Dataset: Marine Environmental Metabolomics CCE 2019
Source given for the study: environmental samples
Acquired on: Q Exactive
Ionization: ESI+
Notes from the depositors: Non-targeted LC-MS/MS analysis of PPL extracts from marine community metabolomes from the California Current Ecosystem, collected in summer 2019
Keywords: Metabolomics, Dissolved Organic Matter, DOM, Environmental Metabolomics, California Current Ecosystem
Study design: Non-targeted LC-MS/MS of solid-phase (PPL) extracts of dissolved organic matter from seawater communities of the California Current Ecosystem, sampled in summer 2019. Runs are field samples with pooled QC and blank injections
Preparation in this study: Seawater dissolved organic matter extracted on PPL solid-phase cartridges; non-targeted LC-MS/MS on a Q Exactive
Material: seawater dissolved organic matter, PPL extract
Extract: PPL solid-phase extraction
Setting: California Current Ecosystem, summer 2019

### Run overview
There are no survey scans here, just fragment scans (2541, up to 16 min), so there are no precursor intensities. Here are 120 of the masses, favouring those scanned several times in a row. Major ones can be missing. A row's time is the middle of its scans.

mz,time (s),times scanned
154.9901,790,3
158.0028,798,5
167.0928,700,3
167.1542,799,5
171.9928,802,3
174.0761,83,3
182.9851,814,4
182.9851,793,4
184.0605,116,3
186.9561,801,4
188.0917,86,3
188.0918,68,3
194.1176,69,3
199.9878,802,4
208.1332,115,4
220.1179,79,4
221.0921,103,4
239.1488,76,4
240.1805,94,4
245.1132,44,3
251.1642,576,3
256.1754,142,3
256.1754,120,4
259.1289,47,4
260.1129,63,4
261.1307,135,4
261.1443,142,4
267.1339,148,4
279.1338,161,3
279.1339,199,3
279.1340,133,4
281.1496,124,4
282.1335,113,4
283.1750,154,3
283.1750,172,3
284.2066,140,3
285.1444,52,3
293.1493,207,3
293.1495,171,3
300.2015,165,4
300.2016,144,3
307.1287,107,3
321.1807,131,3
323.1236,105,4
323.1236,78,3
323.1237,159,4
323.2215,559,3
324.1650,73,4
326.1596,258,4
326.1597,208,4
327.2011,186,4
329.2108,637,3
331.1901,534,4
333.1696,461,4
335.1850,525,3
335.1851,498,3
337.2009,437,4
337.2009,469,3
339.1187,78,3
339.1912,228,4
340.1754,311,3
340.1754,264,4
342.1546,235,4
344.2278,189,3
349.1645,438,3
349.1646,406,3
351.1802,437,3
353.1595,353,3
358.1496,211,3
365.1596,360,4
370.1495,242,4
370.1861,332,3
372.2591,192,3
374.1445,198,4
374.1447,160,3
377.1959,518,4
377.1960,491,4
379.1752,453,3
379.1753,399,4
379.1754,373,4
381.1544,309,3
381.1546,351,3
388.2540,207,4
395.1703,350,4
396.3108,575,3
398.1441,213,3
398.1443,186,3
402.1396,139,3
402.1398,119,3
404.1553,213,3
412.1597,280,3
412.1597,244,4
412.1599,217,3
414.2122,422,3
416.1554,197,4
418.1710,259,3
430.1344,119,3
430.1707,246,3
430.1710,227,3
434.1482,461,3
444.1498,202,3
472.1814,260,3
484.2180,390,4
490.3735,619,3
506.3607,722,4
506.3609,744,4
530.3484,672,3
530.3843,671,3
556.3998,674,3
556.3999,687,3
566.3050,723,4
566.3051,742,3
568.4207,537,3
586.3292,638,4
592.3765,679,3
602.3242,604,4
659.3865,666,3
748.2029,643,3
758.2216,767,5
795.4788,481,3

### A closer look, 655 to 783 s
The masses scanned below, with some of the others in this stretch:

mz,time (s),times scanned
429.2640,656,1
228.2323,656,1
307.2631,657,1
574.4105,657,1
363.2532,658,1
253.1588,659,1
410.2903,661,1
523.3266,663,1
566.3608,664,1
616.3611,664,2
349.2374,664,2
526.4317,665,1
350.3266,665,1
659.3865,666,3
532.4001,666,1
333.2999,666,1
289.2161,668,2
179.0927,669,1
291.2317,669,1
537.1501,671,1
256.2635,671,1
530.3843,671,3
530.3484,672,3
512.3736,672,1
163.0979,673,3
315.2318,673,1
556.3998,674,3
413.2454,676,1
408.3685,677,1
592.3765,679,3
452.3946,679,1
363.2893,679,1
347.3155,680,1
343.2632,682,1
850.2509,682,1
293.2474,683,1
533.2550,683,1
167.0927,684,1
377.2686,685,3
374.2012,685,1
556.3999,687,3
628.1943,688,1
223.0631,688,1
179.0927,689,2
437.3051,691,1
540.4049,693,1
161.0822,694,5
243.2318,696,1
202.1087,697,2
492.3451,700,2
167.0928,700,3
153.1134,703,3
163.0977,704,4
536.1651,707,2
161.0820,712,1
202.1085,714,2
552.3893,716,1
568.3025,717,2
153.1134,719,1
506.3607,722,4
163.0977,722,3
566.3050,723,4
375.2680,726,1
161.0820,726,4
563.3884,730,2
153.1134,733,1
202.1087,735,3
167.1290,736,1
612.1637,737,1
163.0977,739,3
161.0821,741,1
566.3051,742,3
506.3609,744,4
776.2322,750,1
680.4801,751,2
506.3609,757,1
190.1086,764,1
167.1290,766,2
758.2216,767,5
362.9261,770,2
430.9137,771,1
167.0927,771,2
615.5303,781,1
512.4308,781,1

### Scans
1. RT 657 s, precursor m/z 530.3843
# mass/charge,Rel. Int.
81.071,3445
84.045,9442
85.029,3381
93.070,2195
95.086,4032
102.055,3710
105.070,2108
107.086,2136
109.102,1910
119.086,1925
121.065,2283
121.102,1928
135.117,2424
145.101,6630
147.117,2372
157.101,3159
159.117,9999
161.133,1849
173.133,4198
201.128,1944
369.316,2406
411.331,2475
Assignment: Composition C32H52NO5+; not identified further.

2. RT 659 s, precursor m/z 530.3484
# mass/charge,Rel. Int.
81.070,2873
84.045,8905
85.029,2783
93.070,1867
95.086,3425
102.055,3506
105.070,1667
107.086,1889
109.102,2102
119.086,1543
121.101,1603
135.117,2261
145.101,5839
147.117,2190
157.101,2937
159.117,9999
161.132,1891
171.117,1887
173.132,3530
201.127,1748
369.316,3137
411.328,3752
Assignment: Composition C31H48NO6+; not identified further.

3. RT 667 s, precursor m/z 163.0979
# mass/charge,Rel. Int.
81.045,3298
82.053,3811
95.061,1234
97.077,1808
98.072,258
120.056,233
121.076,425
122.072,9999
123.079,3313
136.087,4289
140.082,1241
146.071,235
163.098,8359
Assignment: Composition C8H11N4+; not identified further.

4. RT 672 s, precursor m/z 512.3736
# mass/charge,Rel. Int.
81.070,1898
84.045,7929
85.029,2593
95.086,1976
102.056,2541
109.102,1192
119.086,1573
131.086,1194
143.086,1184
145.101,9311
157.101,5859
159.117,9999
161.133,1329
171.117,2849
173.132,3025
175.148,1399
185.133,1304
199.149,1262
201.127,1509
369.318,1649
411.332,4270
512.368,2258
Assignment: Composition C32H50NO4+; not identified further.

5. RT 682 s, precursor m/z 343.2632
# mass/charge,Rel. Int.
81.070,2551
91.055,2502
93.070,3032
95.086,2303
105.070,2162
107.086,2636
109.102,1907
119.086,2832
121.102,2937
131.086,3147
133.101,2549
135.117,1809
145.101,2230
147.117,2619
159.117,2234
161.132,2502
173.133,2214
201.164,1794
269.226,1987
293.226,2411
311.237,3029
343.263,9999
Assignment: Composition C23H35O2+; not identified further. Likely class: Fatty Acyls.

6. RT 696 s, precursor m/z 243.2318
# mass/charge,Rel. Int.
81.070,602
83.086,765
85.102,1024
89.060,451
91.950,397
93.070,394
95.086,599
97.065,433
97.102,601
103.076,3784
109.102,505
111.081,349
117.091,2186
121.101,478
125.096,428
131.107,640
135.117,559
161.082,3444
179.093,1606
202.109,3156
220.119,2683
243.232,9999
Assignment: Likely formula C15H30O2 ([M+H]+, ion C15H31O2+).
Chance of each structure for C15H30O2 [M+H]+:
- Methyl tetradecanoate, CCCCCCCCCCCCCC(=O)OC (13%)
- none of these (87%)

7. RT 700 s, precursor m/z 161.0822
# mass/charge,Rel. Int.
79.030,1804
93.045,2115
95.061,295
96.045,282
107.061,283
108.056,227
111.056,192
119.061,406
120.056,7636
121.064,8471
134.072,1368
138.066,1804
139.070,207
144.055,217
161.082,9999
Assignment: Composition C8H9N4+; not identified further.

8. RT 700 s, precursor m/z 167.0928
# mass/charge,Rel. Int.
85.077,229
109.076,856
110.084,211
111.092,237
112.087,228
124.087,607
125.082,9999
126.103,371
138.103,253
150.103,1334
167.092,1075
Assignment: Likely formula C7H10N4O ([M+H]+, ion C7H11N4O+). Likely class: Organonitrogen compounds.
Chance of each structure for C7H10N4O [M+H]+:
- CC(=O)Nc1nc(C)nc(C)n1 (in silico) (6%)
- CC(=O)Nc1nnc(C)c(C)n1 (in silico) (5%)
- N-[6-(methylamino)pyrimidin-4-yl]acetamide, CNc1cc(NC(C)=O)ncn1 (4%)
- none of these (85%)

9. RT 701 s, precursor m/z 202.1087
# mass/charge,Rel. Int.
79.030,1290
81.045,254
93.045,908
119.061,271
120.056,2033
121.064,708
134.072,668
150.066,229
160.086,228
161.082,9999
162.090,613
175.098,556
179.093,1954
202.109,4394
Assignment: Composition C10H12N5+; not identified further.

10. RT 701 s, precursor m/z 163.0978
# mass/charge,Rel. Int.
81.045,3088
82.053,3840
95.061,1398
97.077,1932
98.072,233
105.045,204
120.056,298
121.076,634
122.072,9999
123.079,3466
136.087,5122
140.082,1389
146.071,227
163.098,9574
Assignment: Composition C8H11N4+; not identified further.

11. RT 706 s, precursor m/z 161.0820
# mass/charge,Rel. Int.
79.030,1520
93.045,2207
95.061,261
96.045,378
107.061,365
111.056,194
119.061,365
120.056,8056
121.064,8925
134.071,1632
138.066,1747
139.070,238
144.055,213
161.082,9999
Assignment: Composition C8H9N4+; not identified further.

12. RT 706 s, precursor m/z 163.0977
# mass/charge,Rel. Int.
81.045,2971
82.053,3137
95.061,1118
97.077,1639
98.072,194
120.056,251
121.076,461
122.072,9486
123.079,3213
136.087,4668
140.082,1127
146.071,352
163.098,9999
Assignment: Composition C8H11N4+; not identified further.

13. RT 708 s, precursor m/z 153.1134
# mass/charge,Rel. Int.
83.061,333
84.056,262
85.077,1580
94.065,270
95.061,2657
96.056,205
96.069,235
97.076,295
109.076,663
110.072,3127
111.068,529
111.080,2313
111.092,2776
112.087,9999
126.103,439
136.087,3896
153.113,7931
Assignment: Composition C7H13N4+; not identified further.

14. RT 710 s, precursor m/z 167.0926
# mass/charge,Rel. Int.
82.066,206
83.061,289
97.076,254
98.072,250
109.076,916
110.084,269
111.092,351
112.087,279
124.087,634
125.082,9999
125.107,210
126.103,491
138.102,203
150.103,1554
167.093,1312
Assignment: Likely formula C7H10N4O ([M+H]+, ion C7H11N4O+). Likely class: Organonitrogen compounds.
Chance of each structure for C7H10N4O [M+H]+:
- CC(=O)Nc1nc(C)nc(C)n1 (in silico) (9%)
- CC(=O)Nc1nnc(C)c(C)n1 (in silico) (5%)
- N-(4-amino-2-methylpyrimidin-5-yl)acetamide, CC(=O)Nc1cnc(C)nc1N (4%)
- none of these (82%)

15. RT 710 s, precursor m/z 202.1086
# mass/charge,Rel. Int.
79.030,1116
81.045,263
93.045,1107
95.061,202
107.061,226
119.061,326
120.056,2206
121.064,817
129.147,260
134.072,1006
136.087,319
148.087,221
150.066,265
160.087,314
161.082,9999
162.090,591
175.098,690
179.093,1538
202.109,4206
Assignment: Composition C10H12N5+; not identified further.

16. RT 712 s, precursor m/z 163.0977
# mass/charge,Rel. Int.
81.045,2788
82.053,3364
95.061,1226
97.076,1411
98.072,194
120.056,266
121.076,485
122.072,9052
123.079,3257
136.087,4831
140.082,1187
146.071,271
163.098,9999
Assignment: Composition C8H11N4+; not identified further.

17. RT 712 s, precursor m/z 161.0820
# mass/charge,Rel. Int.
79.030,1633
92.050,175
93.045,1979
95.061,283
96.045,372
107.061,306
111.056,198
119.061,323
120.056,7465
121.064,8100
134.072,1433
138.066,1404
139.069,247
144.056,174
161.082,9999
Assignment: Composition C8H9N4+; not identified further.

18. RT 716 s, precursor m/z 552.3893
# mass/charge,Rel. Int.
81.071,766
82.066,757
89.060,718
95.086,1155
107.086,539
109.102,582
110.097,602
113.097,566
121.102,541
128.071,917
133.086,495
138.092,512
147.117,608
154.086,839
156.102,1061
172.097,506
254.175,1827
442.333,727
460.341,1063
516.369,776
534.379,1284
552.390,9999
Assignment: Best ion formula, uncertain: C31H54NO7+.

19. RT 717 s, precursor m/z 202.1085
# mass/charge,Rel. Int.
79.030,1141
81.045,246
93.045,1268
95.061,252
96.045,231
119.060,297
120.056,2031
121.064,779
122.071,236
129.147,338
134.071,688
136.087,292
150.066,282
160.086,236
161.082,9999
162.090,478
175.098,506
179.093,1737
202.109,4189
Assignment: Composition C10H12N5+; not identified further.

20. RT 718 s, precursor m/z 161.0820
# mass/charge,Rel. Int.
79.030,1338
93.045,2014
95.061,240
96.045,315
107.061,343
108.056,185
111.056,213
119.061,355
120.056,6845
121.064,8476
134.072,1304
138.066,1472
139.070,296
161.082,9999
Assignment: Composition C8H9N4+; not identified further.

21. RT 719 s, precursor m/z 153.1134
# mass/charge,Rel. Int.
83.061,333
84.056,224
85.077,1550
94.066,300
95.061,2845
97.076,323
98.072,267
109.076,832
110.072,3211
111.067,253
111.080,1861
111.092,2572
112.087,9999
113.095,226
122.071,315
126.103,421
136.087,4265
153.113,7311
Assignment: Composition C7H13N4+; not identified further.

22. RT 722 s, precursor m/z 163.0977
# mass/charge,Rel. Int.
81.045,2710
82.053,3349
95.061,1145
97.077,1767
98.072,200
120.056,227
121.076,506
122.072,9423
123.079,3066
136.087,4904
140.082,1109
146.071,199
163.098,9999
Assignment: Composition C8H11N4+; not identified further.

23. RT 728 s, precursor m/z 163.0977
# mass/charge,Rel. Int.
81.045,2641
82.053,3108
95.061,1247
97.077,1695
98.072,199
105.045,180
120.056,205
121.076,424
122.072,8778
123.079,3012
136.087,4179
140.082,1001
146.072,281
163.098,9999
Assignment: Composition C8H11N4+; not identified further.

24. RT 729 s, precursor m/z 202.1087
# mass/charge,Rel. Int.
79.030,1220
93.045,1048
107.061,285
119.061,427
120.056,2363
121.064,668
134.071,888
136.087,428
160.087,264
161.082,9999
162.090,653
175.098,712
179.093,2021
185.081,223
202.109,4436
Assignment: Composition C10H12N5+; not identified further.

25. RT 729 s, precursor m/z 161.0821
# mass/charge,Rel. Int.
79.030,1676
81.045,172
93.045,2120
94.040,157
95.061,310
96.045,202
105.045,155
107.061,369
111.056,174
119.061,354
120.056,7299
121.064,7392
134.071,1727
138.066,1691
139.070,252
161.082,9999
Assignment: Composition C8H9N4+; not identified further.

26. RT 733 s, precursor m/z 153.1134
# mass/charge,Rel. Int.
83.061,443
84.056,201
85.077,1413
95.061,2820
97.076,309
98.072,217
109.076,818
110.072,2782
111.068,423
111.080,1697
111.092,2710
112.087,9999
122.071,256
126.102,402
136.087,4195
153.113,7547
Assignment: Composition C7H13N4+; not identified further.

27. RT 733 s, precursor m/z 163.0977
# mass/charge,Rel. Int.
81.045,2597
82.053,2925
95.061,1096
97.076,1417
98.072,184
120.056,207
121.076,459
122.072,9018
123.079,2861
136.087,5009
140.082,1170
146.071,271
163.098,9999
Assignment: Composition C8H11N4+; not identified further.

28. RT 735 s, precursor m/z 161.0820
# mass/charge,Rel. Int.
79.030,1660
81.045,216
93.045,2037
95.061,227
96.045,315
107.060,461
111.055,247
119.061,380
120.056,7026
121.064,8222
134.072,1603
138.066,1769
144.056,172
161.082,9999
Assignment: Composition C8H9N4+; not identified further.

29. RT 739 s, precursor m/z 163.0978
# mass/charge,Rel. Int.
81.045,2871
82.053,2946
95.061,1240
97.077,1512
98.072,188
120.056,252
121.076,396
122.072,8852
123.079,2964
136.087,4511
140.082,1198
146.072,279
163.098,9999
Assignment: Composition C8H11N4+; not identified further.

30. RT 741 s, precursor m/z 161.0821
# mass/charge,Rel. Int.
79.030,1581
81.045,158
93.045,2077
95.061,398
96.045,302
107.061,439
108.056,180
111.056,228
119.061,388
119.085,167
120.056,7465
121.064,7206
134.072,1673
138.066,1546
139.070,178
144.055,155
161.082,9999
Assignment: Composition C8H9N4+; not identified further.

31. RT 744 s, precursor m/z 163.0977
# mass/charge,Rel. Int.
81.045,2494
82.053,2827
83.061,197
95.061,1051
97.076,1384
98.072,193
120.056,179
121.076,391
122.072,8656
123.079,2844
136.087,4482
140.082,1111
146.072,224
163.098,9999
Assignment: Composition C8H11N4+; not identified further.

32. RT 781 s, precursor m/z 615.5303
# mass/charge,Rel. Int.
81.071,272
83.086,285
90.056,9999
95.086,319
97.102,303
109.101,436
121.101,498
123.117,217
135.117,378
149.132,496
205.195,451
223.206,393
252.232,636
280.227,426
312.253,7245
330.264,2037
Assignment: Small ions: 90.056 C3H8NO2+. Ranked ion formulas (unconfirmed): C35H71N2O6+, score 0.61. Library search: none.

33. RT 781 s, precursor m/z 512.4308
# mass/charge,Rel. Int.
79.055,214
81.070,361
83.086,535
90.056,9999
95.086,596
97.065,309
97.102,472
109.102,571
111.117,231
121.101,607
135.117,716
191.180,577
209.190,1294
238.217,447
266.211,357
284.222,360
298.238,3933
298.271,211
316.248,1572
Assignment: [M+H]+ of C30H57NO5; a weak lead is 2-(8-tetradecanoyloxytetradecanoylamino)acetic acid, CCCCCCCCCCCCCC(=O)OC(CCCCCC)CCCCCCC(=O)NCC(=O)O or something close to it.

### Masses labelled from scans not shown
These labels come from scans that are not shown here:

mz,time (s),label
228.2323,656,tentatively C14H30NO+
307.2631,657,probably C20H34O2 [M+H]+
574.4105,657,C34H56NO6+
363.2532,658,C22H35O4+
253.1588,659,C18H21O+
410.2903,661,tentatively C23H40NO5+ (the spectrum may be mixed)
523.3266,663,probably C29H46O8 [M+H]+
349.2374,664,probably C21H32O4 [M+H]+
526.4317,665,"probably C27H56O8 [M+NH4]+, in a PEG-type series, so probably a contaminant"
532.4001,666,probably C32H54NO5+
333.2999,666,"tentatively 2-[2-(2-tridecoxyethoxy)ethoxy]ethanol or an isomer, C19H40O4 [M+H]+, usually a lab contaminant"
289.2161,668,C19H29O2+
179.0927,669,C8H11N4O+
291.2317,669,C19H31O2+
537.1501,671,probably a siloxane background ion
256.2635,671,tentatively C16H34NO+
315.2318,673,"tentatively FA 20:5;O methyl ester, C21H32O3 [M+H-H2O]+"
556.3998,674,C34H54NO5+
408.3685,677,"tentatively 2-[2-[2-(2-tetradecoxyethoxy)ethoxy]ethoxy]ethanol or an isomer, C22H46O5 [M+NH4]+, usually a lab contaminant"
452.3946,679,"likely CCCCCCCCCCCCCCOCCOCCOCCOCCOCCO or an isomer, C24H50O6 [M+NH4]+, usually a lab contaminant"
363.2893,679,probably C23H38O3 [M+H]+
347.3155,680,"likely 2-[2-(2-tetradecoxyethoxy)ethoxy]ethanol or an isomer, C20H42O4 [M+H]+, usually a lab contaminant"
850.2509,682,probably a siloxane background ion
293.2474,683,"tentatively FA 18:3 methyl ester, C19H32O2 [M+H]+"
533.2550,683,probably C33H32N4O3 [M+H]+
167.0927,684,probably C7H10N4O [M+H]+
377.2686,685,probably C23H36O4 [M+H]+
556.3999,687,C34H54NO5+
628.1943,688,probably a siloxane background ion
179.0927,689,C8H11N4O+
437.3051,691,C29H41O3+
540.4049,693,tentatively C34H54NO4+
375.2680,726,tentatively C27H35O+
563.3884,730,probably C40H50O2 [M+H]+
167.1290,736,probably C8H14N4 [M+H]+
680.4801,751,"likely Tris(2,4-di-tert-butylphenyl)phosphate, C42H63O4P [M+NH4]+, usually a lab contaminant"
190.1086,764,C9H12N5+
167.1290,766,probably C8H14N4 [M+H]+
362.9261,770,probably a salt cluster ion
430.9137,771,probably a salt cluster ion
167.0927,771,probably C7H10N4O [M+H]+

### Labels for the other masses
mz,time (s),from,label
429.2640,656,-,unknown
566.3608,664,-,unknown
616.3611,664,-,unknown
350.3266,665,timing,"probably [M+NH4]+ of the molecule that gives 333.2999 (tentatively 2-[2-(2-tridecoxyethoxy)ethoxy]ethanol or an isomer), usually a lab contaminant"
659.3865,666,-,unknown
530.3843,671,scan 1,C32H52NO5+
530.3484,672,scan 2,C31H48NO6+
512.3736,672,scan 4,C32H50NO4+
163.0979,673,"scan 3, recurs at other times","C8H11N4+ (perhaps background, or a peak's tail)"
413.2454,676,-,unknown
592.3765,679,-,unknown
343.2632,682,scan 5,C23H35O2+
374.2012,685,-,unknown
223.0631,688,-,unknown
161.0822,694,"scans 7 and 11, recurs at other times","C8H9N4+ (perhaps background, or a peak's tail)"
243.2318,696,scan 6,probably C15H30O2 [M+H]+
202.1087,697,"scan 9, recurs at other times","C10H12N5+ (perhaps background, or a peak's tail)"
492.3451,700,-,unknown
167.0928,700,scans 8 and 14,probably C7H10N4O [M+H]+
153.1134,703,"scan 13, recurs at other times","C7H13N4+ (perhaps background, or a peak's tail)"
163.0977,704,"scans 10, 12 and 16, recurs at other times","C8H11N4+ (perhaps background, or a peak's tail)"
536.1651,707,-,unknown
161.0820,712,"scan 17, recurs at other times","C8H9N4+ (perhaps background, or a peak's tail)"
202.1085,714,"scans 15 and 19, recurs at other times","C10H12N5+ (perhaps background, or a peak's tail)"
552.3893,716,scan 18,tentatively C31H54NO7+
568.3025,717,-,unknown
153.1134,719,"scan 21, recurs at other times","C7H13N4+ (perhaps background, or a peak's tail)"
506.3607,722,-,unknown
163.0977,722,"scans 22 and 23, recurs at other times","C8H11N4+ (perhaps background, or a peak's tail)"
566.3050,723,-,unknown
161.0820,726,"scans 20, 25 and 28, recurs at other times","C8H9N4+ (perhaps background, or a peak's tail)"
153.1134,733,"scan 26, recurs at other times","C7H13N4+ (perhaps background, or a peak's tail)"
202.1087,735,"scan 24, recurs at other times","C10H12N5+ (perhaps background, or a peak's tail)"
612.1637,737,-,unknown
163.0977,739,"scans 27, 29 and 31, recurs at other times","C8H11N4+ (perhaps background, or a peak's tail)"
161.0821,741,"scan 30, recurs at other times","C8H9N4+ (perhaps background, or a peak's tail)"
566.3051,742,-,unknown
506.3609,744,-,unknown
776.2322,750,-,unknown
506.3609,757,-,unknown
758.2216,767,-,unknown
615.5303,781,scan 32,unknown
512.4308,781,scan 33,"tentatively 2-(8-tetradecanoyloxytetradecanoylamino)acetic acid or an isomer, C30H57NO5 [M+H]+"

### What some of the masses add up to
- At 666 s, 2 masses probably come from one molecule, tentatively 2-[2-(2-tridecoxyethoxy)ethoxy]ethanol or an isomer (C19H40O4), usually a lab contaminant: 333.2999 [M+H]+ and 350.3266 [M+NH4]+.